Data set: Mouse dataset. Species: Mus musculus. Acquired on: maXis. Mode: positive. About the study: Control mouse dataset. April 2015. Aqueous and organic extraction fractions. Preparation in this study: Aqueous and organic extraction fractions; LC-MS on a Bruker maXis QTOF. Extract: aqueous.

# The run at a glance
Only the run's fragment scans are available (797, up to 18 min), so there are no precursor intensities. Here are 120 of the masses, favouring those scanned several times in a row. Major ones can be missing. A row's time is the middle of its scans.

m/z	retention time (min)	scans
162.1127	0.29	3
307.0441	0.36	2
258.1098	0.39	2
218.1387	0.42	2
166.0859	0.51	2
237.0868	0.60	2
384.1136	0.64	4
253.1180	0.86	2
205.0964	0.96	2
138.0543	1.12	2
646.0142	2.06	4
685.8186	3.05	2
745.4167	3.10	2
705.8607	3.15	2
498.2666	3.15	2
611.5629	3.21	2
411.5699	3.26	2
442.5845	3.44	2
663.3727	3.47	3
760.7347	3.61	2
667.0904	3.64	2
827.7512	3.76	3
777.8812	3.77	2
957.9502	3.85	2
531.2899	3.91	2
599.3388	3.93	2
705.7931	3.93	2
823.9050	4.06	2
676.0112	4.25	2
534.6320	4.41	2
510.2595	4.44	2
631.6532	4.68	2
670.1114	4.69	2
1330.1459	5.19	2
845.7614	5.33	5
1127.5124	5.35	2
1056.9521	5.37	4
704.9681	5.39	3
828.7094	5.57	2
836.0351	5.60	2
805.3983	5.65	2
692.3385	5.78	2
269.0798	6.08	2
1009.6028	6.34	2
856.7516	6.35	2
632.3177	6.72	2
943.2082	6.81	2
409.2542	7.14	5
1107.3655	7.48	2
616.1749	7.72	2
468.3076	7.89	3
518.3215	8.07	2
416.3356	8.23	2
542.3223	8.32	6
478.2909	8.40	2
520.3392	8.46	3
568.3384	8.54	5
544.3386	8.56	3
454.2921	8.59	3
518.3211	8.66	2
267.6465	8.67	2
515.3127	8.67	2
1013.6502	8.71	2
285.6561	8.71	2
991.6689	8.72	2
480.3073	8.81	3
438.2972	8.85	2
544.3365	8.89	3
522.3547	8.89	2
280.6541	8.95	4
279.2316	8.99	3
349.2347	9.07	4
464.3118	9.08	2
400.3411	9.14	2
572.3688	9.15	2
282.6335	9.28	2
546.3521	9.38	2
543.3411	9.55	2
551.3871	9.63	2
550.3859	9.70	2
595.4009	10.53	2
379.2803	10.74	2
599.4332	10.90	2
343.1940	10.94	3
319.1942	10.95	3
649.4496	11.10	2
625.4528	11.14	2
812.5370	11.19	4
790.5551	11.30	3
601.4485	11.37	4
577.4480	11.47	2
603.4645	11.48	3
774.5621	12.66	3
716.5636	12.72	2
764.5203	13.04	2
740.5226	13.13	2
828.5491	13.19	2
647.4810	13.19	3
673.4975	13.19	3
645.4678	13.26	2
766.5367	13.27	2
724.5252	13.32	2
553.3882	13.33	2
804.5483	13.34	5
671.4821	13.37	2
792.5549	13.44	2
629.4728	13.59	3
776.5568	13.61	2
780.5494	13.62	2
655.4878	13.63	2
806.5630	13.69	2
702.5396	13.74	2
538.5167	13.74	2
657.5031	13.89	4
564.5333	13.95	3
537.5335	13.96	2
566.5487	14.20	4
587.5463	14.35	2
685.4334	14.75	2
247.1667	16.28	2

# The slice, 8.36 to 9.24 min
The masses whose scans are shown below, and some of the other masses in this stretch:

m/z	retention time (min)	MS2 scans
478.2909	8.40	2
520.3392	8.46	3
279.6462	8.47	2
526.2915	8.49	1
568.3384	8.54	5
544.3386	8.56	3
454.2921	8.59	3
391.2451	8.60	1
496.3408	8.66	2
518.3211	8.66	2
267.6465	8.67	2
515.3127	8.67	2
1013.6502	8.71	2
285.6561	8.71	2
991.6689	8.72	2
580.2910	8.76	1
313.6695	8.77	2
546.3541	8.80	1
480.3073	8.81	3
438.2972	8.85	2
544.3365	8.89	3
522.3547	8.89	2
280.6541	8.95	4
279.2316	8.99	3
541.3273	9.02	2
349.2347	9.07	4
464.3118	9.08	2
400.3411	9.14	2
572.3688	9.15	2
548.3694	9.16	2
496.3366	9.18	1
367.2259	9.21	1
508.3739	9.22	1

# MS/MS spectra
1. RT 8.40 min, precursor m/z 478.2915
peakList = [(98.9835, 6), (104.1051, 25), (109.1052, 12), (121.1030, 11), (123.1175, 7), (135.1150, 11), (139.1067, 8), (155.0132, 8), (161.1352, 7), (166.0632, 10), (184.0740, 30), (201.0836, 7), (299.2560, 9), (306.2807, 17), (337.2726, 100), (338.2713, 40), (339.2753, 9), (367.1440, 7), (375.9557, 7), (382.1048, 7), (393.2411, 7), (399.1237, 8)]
The ion is C23H45NO7P+. Estimated probability 0.98. Likely class: Glycerophospholipids.
Annotated peaks:
337.2726 C21H37O3+
299.2560 C18H35O3+
166.0632 C12H8N+
135.1150 C10H15+
104.1051 C5H14NO+
98.9835 H4O4P+

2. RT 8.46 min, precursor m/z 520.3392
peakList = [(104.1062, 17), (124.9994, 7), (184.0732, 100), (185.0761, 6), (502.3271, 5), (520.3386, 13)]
Lipid: LPC 18:2 (C26H50NO7P, [M+H]+). Double-bond position and branching are not determined.
Annotated peaks:
520.3386 C26H51NO7P+ (precursor)
502.3271 C26H49NO6P+
124.9994 C2H6O4P+
104.1062 C5H14NO+

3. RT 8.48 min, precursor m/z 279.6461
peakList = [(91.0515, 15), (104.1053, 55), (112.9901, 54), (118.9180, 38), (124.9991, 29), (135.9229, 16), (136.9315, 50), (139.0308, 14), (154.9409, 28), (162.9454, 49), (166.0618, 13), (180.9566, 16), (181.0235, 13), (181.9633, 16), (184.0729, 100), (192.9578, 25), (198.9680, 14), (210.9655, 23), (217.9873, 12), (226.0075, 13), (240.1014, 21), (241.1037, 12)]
No confident match or formula.

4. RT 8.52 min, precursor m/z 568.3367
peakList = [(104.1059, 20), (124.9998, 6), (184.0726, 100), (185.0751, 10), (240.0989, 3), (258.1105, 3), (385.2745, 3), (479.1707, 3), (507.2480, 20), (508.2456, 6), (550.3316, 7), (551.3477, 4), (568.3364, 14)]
Likely the lipid LPC 22:6 (C30H50NO7P, [M+H]+). Estimated probability 0.78.
Annotated peaks:
568.3364 C30H51NO7P+ (precursor)
184.0726 C5H15NO4P+
124.9998 C2H6O4P+
104.1059 C5H14NO+

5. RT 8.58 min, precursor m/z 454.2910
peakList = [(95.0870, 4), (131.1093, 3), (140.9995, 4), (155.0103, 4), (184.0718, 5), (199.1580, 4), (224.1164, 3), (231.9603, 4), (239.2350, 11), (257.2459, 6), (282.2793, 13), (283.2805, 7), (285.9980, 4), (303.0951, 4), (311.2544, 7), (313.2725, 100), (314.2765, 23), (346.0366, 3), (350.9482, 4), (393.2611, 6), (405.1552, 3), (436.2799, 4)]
Likely the lipid PE O-16:0 (C21H44NO7P, [M+H]+). Estimated probability 0.79.
Annotated peaks:
313.2725 C19H37O3+
311.2544 C19H35O3+
282.2793 C18H36NO+
257.2459 C16H33O2+
239.2350 C16H31O+
184.0718 C5H15NO4P+

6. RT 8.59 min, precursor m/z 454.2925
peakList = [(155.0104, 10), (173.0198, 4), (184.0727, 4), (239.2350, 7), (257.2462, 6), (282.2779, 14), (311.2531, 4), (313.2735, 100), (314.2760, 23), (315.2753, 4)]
LPE 16:0, C21H44NO7P, [M+H]+; lysophosphatidylethanolamine by its class-specific fragments.
Annotated peaks:
313.2735 C19H37O3+
282.2779 C18H36NO+
257.2462 C16H33O2+
239.2350 C16H31O+
173.0198 C3H10O6P+
155.0104 C3H8O5P+

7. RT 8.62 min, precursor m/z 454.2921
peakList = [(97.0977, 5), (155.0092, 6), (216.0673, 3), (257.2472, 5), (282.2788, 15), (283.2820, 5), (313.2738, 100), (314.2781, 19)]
[M+H]+ of LPE 16:0, C21H44NO7P (rule-based lipid annotation).
Annotated peaks:
313.2738 C19H37O3+
282.2788 C18H36NO+
257.2472 C16H33O2+
155.0092 C3H8O5P+

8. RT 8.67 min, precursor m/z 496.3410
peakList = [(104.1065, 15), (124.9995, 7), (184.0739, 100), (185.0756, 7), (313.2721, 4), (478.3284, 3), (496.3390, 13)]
lysophosphatidylcholine; LPC 16:0; C24H50NO7P; [M+H]+.
Annotated peaks:
496.3390 C24H51NO7P+ (precursor)
313.2721 C19H37O3+
124.9995 C2H6O4P+
104.1065 C5H14NO+

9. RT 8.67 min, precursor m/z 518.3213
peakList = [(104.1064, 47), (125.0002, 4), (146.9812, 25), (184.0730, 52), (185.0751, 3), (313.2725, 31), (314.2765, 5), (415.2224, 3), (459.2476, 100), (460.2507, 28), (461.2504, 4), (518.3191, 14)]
Appears at about the same time as scan 8, and the two masses fit one molecule, C24H50NO7P, as [M+H]+ there and [M+Na]+ here. [M+Na]+ of C24H50NO7P. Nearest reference: LPC 16:0; the fit is partial. Belongs to lysophosphatidylcholine.
Annotated peaks:
518.3191 C24H50NNaO7P+ (precursor)
459.2476 C21H41NaO7P+
313.2725 C19H37O3+
146.9812 C2H5NaO4P+
104.1064 C5H14NO+

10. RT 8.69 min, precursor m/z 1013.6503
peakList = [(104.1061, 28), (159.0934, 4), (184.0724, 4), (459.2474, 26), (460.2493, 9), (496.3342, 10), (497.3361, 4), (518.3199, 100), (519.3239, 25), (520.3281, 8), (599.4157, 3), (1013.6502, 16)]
Elutes with scan 8, and together they fit one molecule, C24H50NO7P, as [M+H]+ there and [2M+Na]+ here. So this ion is probably C48H100N2NaO14P2+.
Annotated peaks:
1013.6502 C48H100N2NaO14P2+ (precursor)
104.1061 C5H14NO+

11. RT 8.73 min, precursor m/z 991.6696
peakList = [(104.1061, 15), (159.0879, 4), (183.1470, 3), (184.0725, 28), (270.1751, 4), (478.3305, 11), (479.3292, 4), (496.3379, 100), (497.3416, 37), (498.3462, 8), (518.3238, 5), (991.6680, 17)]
Appears at about the same time as scan 8, and together they fit one molecule, C24H50NO7P, as [M+H]+ there and [2M+H]+ here. That would make the ion C48H101N2O14P2+.
Annotated peaks:
991.6680 C48H101N2O14P2+ (precursor)
184.0725 C5H15NO4P+
104.1061 C5H14NO+

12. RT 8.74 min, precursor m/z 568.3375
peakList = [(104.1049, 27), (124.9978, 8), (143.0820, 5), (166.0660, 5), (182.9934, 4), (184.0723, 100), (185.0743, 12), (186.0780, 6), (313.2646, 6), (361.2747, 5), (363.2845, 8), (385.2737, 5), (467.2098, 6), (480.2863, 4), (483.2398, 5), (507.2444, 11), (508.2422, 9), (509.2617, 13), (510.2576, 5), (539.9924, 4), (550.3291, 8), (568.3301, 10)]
The ion is C28H52NNaO7P+. Estimated probability 0.96. Likely class: Glycerophospholipids. Another ion of the same compound would help confirm this.
Annotated peaks:
568.3301 C28H52NNaO7P+ (precursor)
510.2576 C24H42NNaO7P+
509.2617 C25H43NaO7P+
385.2737 C25H37O3+

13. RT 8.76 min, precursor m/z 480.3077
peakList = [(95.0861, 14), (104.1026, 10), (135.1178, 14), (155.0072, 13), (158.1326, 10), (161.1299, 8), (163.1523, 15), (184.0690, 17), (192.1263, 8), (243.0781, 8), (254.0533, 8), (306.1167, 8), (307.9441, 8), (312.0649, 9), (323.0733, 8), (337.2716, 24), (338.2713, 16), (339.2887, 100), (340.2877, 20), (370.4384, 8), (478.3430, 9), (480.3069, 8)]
The ion is C23H47NO7P+. Estimated probability 0.99. Likely class: Glycerophospholipids.
Annotated peaks:
480.3069 C23H47NO7P+ (precursor)
339.2887 C21H39O3+
337.2716 C21H37O3+
95.0861 C7H11+

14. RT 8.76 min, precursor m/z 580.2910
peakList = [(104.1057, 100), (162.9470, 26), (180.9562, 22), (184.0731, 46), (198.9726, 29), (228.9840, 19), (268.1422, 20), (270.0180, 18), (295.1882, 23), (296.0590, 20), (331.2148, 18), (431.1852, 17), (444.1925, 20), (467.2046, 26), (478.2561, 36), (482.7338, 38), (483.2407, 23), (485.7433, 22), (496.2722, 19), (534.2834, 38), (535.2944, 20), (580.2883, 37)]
Mass differences fit CH2O2 to 534.2834. Small ions: 104.1057 C5H14NO+.

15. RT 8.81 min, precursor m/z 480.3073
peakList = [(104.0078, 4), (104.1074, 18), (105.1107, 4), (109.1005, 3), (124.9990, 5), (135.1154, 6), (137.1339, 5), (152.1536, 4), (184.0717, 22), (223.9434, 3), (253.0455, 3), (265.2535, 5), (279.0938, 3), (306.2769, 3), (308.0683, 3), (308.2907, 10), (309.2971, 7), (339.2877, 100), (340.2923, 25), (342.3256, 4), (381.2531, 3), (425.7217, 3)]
The ion is C23H47NO7P+. Estimated probability 1.00. Likely class: Glycerophospholipids.
Annotated peaks:
339.2877 C21H39O3+
308.2907 C20H38NO+
184.0717 C5H15NO4P+
135.1154 C10H15+
124.9990 C2H6O4P+
104.1074 C5H14NO+

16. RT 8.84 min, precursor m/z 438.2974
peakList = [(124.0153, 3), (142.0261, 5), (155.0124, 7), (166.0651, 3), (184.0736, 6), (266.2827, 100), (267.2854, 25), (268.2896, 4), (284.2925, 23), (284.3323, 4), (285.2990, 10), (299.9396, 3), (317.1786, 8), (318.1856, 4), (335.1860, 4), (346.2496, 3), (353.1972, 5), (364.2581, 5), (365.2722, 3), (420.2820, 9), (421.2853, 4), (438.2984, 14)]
Likely formula C21H44NO6P ([M+H]+, ion C21H45NO6P+). Estimated probability 0.93. Likely class: Glycerophospholipids.
Annotated peaks:
438.2984 C21H45NO6P+ (precursor)
420.2820 C21H43NO5P+
364.2581 C18H39NO4P+
284.2925 C18H38NO+
266.2827 C18H36N+
142.0261 C2H9NO4P+

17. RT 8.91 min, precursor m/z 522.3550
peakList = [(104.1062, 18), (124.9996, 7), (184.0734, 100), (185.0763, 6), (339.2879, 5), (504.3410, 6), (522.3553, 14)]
[M+H]+ of LPC 18:1, C26H52NO7P (rule-based lipid annotation).
Annotated peaks:
522.3553 C26H53NO7P+ (precursor)
504.3410 C26H51NO6P+
339.2879 C21H39O3+
124.9996 C2H6O4P+
104.1062 C5H14NO+

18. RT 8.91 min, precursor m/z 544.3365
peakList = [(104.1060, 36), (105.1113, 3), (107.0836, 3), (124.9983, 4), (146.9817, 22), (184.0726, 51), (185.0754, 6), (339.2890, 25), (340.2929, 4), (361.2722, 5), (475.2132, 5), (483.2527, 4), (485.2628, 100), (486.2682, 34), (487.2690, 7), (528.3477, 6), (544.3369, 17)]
Comes out with scan 17, and together they fit one molecule, C26H52NO7P, as [M+H]+ there and [M+Na]+ here. The ion is then C26H52NNaO7P+.
Annotated peaks:
544.3369 C26H52NNaO7P+ (precursor)
485.2628 C23H43NaO7P+
361.2722 C23H37O3+
339.2890 C21H39O3+
146.9817 C2H5NaO4P+
104.1060 C5H14NO+

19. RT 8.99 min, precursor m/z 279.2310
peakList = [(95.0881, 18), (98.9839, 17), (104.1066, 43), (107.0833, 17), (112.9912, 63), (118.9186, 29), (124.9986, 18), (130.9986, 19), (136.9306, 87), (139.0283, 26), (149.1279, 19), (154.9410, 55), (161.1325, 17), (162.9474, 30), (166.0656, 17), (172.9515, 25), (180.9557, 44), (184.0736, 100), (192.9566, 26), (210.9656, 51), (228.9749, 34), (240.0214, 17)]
Small ions: 161.1325 C12H17+.

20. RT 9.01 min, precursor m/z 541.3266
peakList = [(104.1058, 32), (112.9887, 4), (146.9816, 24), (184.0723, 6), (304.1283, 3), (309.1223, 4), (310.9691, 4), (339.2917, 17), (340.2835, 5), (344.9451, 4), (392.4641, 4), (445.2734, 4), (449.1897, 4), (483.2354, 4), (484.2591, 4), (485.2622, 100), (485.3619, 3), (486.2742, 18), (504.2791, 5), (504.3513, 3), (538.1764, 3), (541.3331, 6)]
Mass differences fit C4H8 to 485.2622. Small ions: 104.1058 C5H14NO+.

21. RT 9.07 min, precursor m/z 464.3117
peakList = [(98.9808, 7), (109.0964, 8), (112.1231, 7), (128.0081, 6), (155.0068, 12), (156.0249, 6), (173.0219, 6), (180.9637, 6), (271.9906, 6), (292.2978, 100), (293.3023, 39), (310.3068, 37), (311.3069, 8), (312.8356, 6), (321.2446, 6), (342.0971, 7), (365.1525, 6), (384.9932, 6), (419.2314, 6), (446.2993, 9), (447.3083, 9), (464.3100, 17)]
Tentatively the lipid LPE O-18:2 (C23H46NO6P, [M+H]+). Estimated probability 0.58.
Annotated peaks:
464.3100 C23H47NO6P+ (precursor)
446.2993 C23H45NO5P+
310.3068 C20H40NO+
292.2978 C20H38N+

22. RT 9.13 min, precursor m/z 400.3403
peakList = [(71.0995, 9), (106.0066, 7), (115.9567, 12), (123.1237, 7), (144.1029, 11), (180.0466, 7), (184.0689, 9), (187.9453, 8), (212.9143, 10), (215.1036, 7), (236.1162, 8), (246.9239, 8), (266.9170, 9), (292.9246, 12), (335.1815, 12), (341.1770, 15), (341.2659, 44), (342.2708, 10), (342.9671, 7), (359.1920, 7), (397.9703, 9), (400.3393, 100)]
The ion is C23H46NO4+.

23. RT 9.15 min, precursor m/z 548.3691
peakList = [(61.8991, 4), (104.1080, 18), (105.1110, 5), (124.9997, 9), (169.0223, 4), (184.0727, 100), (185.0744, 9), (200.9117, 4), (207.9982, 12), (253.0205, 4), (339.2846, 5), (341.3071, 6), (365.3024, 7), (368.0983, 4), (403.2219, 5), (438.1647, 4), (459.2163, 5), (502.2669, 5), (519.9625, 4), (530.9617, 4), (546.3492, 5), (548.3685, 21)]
Likely the lipid LPC 20:2 (C28H54NO7P, [M+H]+). Estimated probability 0.74.
Annotated peaks:
548.3685 C28H55NO7P+ (precursor)
403.2219 C20H36O6P+
365.3024 C23H41O3+
339.2846 C21H39O3+
207.9982 C5H7NO6P+
184.0727 C5H15NO4P+
124.9997 C2H6O4P+

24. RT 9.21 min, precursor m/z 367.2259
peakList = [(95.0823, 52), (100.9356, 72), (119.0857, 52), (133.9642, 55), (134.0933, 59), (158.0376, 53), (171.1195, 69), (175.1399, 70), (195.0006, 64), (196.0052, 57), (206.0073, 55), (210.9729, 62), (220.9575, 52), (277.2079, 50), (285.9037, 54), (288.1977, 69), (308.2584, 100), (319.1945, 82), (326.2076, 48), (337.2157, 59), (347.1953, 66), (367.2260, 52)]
Tentative composition C24H31O3+. Much of the strong signal is not assigned to this ion.

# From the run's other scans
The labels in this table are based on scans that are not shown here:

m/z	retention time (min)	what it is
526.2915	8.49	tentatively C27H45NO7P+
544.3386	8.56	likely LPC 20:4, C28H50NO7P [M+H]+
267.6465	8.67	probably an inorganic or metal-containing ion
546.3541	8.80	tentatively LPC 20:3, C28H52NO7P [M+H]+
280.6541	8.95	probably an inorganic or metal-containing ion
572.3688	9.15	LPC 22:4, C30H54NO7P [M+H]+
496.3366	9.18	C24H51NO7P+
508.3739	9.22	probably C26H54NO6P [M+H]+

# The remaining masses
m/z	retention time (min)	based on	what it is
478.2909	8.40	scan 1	C23H45NO7P+
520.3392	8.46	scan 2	LPC 18:2, C26H50NO7P [M+H]+
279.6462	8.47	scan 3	unlabelled
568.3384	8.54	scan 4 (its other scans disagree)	likely LPC 22:6, C30H50NO7P [M+H]+
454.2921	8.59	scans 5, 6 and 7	likely PE O-16:0, C21H44NO7P [M+H]+
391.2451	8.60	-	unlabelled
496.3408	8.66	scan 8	LPC 16:0, C24H50NO7P [M+H]+
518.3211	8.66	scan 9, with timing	probably [M+Na]+ of the molecule that gives 496.3408 (LPC 16:0)
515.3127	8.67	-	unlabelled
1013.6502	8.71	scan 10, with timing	probably [2M+Na]+ of the molecule that gives 496.3408 (LPC 16:0)
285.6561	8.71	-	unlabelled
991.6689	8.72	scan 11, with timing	probably [2M+H]+ of the molecule that gives 496.3408 (LPC 16:0)
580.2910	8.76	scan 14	unlabelled
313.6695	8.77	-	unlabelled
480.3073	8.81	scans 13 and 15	C23H47NO7P+
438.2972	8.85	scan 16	probably C21H44NO6P [M+H]+
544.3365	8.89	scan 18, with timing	probably [M+Na]+ of the molecule that gives 522.3547 (LPC 18:1)
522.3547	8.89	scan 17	LPC 18:1, C26H52NO7P [M+H]+
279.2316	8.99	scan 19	unlabelled
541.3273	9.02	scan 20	unlabelled
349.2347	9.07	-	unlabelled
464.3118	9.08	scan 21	tentatively LPE O-18:2, C23H46NO6P [M+H]+
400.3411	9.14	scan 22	probably C23H46NO4+
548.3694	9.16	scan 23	likely LPC 20:2, C28H54NO7P [M+H]+
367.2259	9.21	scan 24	tentatively C24H31O3+ (the spectrum may be mixed)

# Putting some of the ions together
- At 8.66 min, 4 masses probably come from one molecule, LPC 16:0 (C24H50NO7P): 496.3408 [M+H]+, 518.3211 [M+Na]+, 991.6689 [2M+H]+ and 1013.6502 [2M+Na]+.
- At 8.89 min, 2 masses probably come from one molecule, LPC 18:1 (C26H52NO7P): 522.3547 [M+H]+ and 544.3365 [M+Na]+.